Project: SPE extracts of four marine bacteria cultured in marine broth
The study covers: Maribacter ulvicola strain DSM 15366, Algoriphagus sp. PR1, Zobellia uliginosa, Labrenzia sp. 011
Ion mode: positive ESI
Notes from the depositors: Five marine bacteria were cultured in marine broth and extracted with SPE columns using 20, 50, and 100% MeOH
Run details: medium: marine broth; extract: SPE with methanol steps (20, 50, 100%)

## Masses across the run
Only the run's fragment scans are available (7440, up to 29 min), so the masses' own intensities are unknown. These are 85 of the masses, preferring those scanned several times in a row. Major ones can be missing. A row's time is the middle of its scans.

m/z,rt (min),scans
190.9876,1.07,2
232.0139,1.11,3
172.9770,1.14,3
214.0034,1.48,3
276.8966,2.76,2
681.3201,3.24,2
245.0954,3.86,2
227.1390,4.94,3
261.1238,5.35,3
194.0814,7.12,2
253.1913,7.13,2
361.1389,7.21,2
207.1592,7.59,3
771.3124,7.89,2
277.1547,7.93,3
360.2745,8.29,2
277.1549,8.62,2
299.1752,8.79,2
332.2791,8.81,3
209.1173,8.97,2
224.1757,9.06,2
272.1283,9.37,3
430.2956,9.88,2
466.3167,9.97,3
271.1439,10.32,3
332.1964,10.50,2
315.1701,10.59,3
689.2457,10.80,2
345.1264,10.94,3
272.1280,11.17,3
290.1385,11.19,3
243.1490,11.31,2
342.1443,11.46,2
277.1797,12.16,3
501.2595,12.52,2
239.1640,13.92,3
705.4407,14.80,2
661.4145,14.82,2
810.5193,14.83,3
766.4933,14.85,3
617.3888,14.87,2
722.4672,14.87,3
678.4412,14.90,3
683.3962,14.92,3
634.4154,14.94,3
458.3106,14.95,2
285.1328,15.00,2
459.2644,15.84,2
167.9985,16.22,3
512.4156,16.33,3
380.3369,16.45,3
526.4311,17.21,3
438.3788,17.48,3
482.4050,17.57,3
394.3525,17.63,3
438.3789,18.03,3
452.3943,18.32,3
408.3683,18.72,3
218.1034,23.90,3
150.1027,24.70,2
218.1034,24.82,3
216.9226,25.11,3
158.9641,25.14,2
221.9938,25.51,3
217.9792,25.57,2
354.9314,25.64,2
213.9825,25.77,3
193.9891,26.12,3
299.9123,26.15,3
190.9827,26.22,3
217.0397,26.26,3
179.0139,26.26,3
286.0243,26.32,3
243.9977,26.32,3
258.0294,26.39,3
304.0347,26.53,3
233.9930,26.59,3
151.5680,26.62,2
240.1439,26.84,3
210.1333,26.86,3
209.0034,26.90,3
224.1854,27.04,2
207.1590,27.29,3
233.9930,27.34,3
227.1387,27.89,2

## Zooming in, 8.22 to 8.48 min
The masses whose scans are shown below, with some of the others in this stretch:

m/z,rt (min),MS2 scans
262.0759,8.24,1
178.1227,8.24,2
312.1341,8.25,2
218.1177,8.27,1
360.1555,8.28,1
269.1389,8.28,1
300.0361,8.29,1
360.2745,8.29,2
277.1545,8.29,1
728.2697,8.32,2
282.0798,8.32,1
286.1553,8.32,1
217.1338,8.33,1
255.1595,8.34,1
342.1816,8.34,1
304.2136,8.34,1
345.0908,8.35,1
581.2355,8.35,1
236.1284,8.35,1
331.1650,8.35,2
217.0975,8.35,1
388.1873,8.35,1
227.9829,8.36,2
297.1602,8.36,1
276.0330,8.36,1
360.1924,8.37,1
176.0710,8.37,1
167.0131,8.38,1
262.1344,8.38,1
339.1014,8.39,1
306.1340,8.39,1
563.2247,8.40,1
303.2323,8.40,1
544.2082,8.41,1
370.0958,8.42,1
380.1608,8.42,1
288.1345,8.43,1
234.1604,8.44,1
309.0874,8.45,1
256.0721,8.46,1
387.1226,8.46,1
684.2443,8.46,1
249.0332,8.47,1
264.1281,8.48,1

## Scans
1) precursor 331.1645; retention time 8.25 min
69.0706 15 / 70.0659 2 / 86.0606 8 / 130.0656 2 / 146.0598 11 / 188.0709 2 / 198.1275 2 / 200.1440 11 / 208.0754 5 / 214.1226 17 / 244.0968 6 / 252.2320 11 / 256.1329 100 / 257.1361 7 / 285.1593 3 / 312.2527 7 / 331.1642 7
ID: Likely formula C18H22N2O4 ([M+H]+, ion C18H23N2O4+).
Assigned peaks:
- m/z 331.1642 precursor
- m/z 256.1329 C16H18NO2+ loss of C2H5NO2
- m/z 244.0968 C14H14NO3+ loss of C4H9NO
- m/z 214.1226 C14H16NO+
- m/z 200.1440 C14H18N+
- m/z 146.0598 C9H8NO+
- m/z 86.0606 C4H8NO+
- m/z 69.0706 C5H9+

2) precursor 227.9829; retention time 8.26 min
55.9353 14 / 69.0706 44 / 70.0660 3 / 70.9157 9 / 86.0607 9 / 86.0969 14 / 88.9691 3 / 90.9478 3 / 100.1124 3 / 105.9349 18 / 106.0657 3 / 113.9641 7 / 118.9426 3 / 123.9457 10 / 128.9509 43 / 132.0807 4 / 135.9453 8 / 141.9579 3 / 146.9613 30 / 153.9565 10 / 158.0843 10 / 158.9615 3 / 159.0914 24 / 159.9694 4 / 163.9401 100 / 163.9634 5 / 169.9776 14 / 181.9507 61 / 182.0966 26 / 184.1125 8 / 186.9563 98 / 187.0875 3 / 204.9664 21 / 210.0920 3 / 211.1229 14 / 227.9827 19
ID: Likely inorganic or metal-containing ion.

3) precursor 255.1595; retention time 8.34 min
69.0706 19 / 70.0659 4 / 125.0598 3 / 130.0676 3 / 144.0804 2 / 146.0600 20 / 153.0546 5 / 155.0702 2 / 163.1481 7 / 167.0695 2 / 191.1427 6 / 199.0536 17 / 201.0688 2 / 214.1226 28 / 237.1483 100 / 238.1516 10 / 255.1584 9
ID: Likely formula C14H22O4 ([M+H]+, ion C14H23O4+).
Assigned peaks:
- m/z 255.1584 precursor
- m/z 237.1483 C14H21O3+ loss of H2O
- m/z 191.1427 C13H19O+ loss of CH2O2 + H2O
- m/z 163.1481 C12H19+ loss of C2H4O4
- m/z 153.0546 C8H9O3+
- m/z 69.0706 C5H9+

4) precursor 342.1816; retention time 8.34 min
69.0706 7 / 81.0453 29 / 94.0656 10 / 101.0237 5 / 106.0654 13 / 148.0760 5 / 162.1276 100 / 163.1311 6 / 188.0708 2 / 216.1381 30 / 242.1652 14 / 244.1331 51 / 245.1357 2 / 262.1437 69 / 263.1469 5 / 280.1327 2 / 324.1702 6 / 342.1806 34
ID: Tentative composition C19H24N3O3+.
Assigned peaks:
- m/z 342.1806 precursor
- m/z 324.1702 C19H22N3O2+ loss of H2O
- m/z 262.1437 C15H20NO3+ loss of C4H4N2
- m/z 244.1331 C15H18NO2+ loss of C4H6N2O
- m/z 242.1652 C15H20N3+
- m/z 216.1381 C14H18NO+
- m/z 162.1276 C11H16N+
- m/z 148.0760 C9H10NO+
- m/z 106.0654 C7H8N+
- m/z 101.0237 C4H5O3+
- m/z 94.0656 C6H8N+
- m/z 81.0453 C4H5N2+
- m/z 69.0706 C5H9+

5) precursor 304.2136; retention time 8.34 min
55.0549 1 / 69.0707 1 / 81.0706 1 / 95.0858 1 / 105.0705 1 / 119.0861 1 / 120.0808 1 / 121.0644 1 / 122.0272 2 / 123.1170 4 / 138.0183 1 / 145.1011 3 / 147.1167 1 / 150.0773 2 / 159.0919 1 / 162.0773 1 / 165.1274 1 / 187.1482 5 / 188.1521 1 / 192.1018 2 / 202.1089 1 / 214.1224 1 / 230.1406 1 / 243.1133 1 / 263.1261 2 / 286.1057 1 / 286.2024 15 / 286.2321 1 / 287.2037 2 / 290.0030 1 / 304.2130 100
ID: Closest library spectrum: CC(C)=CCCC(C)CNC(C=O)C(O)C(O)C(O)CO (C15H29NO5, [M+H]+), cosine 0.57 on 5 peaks; too weak to name it. Candidate ion formulas, none certain: C15H30NO5+, score 0.60. If right, neutral C15H29NO5, [M+H]+. Assuming C15H30NO5+: fragments: 286.2024 C15H28NO4+, 187.1482 C14H19+, 147.1167 C11H15+, 145.1011 C11H13+, 123.1170 C9H15+, 121.0644 C8H9O+, 120.0808 C8H10N+, 119.0861 C9H11+, 105.0705 C8H9+, 95.0858 C7H11+, 81.0706 C6H9+, 55.0549 C4H7+. Losses from the precursor: H2O to 286.2024.

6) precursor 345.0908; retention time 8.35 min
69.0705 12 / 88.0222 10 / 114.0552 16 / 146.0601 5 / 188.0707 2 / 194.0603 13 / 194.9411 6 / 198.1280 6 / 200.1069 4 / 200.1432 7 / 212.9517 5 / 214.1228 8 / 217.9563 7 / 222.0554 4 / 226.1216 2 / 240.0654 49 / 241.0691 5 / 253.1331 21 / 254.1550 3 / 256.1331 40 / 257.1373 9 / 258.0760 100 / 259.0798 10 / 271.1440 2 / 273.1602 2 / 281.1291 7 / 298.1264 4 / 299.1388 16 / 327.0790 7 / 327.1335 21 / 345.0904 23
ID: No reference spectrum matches. No confident formula. By mass alone: 114.0552 C5H8NO2+, 69.0705 C5H9+.

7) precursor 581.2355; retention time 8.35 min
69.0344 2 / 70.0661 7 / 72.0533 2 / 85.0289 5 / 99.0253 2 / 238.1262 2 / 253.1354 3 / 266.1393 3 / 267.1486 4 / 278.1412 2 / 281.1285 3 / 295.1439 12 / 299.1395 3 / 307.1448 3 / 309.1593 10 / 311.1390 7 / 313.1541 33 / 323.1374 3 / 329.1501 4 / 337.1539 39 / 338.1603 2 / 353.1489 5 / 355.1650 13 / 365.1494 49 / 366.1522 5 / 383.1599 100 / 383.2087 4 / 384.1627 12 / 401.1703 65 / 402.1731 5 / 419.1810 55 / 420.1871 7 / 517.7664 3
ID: Tentative composition C27H37N2O12+. This ion alone may not settle the call.
Assigned peaks:
- m/z 419.1810 C21H27N2O7+
- m/z 401.1703 C21H25N2O6+
- m/z 383.1599 C21H23N2O5+
- m/z 355.1650 C20H23N2O4+
- m/z 353.1489 C20H21N2O4+
- m/z 337.1539 C20H21N2O3+
- m/z 329.1501 C18H21N2O4+
- m/z 313.1541 C18H21N2O3+
- m/z 311.1390 C18H19N2O3+
- m/z 309.1593 C19H21N2O2+
- m/z 295.1439 C18H19N2O2+
- m/z 267.1486 C17H19N2O+
- m/z 85.0289 C4H5O2+
- m/z 70.0661 C4H8N+

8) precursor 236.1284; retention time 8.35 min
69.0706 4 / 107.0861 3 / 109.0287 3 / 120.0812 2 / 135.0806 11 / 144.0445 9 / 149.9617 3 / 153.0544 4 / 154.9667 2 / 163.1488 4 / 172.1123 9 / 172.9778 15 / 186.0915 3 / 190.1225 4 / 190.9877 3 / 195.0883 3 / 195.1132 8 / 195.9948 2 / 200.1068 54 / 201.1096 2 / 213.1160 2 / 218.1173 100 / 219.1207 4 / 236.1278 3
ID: Likely formula C13H17NO3 ([M+H]+, ion C13H18NO3+).
Assigned peaks:
- m/z 236.1278 precursor
- m/z 218.1173 C13H16NO2+ loss of H2O
- m/z 200.1068 C13H14NO+ loss of 2 H2O
- m/z 172.1123 C12H14N+ loss of CH2O2 + H2O
- m/z 153.0544 C8H9O3+ loss of C5H9N
- m/z 135.0806 C9H11O+

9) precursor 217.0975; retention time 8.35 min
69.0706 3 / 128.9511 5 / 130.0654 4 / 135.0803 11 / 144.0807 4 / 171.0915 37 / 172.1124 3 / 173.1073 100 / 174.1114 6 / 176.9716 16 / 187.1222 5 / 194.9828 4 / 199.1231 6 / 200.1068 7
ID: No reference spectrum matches. Candidate ion formulas, none certain: C12H13N2O2+, score 0.90. If right, neutral C12H12N2O2, [M+H]+. Assuming C12H13N2O2+: assigned ions: 173.1073 C11H13N2+, 171.0915 C11H11N2+, 144.0807 C10H10N+, 135.0803 C9H11O+, 130.0654 C9H8N+. Losses from the precursor: CO2 to 173.1073, CH2O2 to 171.0915.

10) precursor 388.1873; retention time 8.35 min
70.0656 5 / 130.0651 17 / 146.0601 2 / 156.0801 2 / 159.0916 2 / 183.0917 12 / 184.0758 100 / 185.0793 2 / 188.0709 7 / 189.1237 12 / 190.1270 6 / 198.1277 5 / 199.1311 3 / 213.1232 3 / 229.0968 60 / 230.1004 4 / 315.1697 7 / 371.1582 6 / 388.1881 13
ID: Ion C20H26N3O5+; neutral C20H25N3O5, RDBE 10; structure open.
Assigned peaks:
- m/z 388.1881 precursor
- m/z 371.1582 C20H23N2O5+ loss of NH3
- m/z 315.1697 C18H23N2O3+ loss of C2H3NO2
- m/z 229.0968 C13H13N2O2+
- m/z 198.1277 C14H16N+
- m/z 189.1237 C8H17N2O3+
- m/z 188.0709 C11H10NO2+
- m/z 184.0758 C12H10NO+
- m/z 183.0917 C12H11N2+
- m/z 130.0651 C9H8N+
- m/z 70.0656 C4H8N+

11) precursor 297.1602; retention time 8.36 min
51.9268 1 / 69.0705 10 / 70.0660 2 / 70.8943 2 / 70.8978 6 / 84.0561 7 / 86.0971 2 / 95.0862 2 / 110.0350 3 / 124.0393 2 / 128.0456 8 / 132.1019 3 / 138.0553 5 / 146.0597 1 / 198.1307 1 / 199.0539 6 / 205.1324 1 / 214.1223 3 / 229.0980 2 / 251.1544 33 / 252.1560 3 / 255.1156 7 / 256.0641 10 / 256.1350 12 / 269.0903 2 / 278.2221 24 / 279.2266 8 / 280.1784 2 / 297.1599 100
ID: Tentative composition C18H21N2O2+.

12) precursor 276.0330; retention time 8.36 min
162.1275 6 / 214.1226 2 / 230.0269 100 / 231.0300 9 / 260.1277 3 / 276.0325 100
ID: Likely formula C13H9NO4S ([M+H]+, ion C13H10NO4S+).
Assigned peaks:
- m/z 276.0325 precursor
- m/z 230.0269 C12H8NO2S+ loss of CH2O2
Candidates for C13H9NO4S [M+H]+, with the chance of each:
- 10% O=C(O)Cc1csc(-c2cc3cc(O)ccc3o2)n1 (in silico)
- 4% O=C(O)Cc1csc(-c2cc3c(O)cccc3o2)n1 (in silico)
- 3% O=C(O)C1CSC(C2C(=O)c3ccccc3C2=O)=N1
- 83% other

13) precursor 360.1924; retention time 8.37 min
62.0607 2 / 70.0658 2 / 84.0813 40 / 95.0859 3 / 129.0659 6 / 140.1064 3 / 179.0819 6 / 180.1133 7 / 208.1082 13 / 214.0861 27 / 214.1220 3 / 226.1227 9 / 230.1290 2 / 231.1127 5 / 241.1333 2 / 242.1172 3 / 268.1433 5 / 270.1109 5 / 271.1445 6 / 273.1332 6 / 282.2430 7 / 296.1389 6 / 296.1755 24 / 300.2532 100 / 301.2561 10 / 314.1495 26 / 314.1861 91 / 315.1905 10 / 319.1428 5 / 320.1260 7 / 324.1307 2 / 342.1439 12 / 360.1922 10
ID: Tentative composition C19H26N3O4+.
Assigned peaks:
- m/z 360.1922 precursor
- m/z 314.1861 C18H24N3O2+ loss of CH2O2
- m/z 314.1495 C17H20N3O3+ loss of C2H6O
- m/z 296.1755 C18H22N3O+ loss of CH2O2 + H2O
- m/z 296.1389 C17H18N3O2+
- m/z 271.1445 C16H19N2O2+ loss of C3H7NO2
- m/z 270.1109 C16H16NO3+ loss of C3H10N2O
- m/z 268.1433 C16H18N3O+ loss of C3H8O3
- m/z 231.1127 C13H15N2O2+
- m/z 226.1227 C15H16NO+
- m/z 214.0861 C13H12NO2+
- m/z 208.1082 C10H14N3O2+
- m/z 180.1133 C9H14N3O+
- m/z 179.0819 C9H11N2O2+
- m/z 129.0659 C5H9N2O2+
- m/z 84.0813 C5H10N+

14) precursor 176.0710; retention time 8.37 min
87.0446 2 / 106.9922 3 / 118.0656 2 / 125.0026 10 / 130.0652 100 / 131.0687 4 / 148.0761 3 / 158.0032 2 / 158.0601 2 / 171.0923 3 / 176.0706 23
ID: Likely formula C10H9NO2 ([M+H]+, ion C10H10NO2+). Likely class: Indoles and derivatives.
Assigned peaks:
- m/z 176.0706 precursor
- m/z 130.0652 C9H8N+ loss of CH2O2
Candidates for C10H9NO2 [M+H]+, with the chance of each:
- 24% Indole-3-acetic acid, O=C(O)Cc1c[nH]c2ccccc12
- 76% other

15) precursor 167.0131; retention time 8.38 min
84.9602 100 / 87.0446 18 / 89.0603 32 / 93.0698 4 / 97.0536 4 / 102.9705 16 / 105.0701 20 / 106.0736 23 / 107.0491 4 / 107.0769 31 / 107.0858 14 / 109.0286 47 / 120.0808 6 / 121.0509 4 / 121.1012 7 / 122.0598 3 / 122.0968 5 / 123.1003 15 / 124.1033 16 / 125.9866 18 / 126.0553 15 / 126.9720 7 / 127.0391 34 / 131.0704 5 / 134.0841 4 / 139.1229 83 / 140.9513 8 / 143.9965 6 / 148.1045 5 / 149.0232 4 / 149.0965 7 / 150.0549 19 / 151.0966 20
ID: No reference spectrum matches. No confident formula. By mass alone: 87.0446 C4H7O2+.

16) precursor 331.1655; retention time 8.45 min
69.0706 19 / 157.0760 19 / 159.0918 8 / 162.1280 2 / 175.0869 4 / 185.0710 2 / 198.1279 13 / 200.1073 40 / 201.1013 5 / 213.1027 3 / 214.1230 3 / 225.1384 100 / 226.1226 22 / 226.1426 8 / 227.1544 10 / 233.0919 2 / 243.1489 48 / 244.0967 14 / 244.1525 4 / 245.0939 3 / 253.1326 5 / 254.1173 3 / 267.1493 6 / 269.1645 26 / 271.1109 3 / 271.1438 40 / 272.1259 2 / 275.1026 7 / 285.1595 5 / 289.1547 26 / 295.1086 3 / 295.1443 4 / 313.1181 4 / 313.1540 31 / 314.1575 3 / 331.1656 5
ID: Likely formula C18H22N2O4 ([M+H]+, ion C18H23N2O4+).
Assigned peaks:
- m/z 331.1656 precursor
- m/z 313.1540 C18H21N2O3+ loss of H2O
- m/z 289.1547 C16H21N2O3+ loss of C2H2O
- m/z 285.1595 C17H21N2O2+ loss of CH2O2
- m/z 275.1026 C14H15N2O4+ loss of C4H8
- m/z 271.1438 C16H19N2O2+ loss of C2H4O2
- m/z 269.1645 C17H21N2O+ loss of CH2O3
- m/z 267.1493 C17H19N2O+ loss of CH2O2 + H2O
- m/z 253.1326 C16H17N2O+ loss of C2H6O3
- m/z 244.0967 C14H14NO3+ loss of C4H9NO
- m/z 243.1489 C15H19N2O+ loss of C3H4O3
- m/z 227.1544 C15H19N2+
- m/z 226.1226 C15H16NO+
- m/z 225.1384 C15H17N2+
- m/z 201.1013 C12H13N2O+
- m/z 200.1073 C13H14NO+
- m/z 198.1279 C14H16N+
- m/z 159.0918 C10H11N2+
- m/z 157.0760 C10H9N2+
- m/z 69.0706 C5H9+

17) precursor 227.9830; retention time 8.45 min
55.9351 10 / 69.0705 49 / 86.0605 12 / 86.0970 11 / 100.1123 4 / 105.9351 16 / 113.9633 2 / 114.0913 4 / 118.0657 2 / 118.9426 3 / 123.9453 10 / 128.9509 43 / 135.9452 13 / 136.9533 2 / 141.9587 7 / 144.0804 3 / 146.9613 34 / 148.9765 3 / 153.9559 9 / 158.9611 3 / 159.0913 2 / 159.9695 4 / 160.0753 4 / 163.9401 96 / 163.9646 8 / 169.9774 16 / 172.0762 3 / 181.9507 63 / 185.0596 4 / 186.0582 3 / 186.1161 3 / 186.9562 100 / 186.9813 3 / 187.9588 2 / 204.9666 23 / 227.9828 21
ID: Likely inorganic or metal-containing ion.

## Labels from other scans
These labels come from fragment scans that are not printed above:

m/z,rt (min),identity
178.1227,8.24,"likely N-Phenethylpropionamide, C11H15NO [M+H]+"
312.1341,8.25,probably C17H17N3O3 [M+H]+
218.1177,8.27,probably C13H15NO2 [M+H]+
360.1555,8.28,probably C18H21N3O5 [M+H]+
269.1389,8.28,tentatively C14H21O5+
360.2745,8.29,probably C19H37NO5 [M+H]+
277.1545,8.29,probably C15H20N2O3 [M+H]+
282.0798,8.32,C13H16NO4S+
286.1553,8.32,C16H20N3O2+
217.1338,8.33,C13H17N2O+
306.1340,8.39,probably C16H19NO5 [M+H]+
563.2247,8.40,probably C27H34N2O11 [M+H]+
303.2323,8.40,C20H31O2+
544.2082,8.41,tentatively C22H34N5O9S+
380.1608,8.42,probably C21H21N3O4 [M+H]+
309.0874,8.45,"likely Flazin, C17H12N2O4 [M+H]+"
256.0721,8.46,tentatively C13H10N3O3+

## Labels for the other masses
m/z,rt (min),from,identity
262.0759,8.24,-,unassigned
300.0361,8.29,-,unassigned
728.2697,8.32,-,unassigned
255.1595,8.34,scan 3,probably C14H22O4 [M+H]+
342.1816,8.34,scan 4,tentatively C19H24N3O3+
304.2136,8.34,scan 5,unassigned
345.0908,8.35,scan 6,unassigned
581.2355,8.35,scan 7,tentatively C27H37N2O12+
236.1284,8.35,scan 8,probably C13H17NO3 [M+H]+
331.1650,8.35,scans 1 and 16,probably C18H22N2O4 [M+H]+
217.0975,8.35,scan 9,unassigned
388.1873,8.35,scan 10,C20H26N3O5+
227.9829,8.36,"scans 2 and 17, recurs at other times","probably an inorganic or metal-containing ion (perhaps background, or a peak's tail)"
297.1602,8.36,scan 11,tentatively C18H21N2O2+
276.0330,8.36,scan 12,probably C13H9NO4S [M+H]+
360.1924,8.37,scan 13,tentatively C19H26N3O4+
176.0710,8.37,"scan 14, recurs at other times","probably C10H9NO2 [M+H]+ (perhaps background, or a peak's tail)"
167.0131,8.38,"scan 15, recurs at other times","unassigned (perhaps background, or a peak's tail)"
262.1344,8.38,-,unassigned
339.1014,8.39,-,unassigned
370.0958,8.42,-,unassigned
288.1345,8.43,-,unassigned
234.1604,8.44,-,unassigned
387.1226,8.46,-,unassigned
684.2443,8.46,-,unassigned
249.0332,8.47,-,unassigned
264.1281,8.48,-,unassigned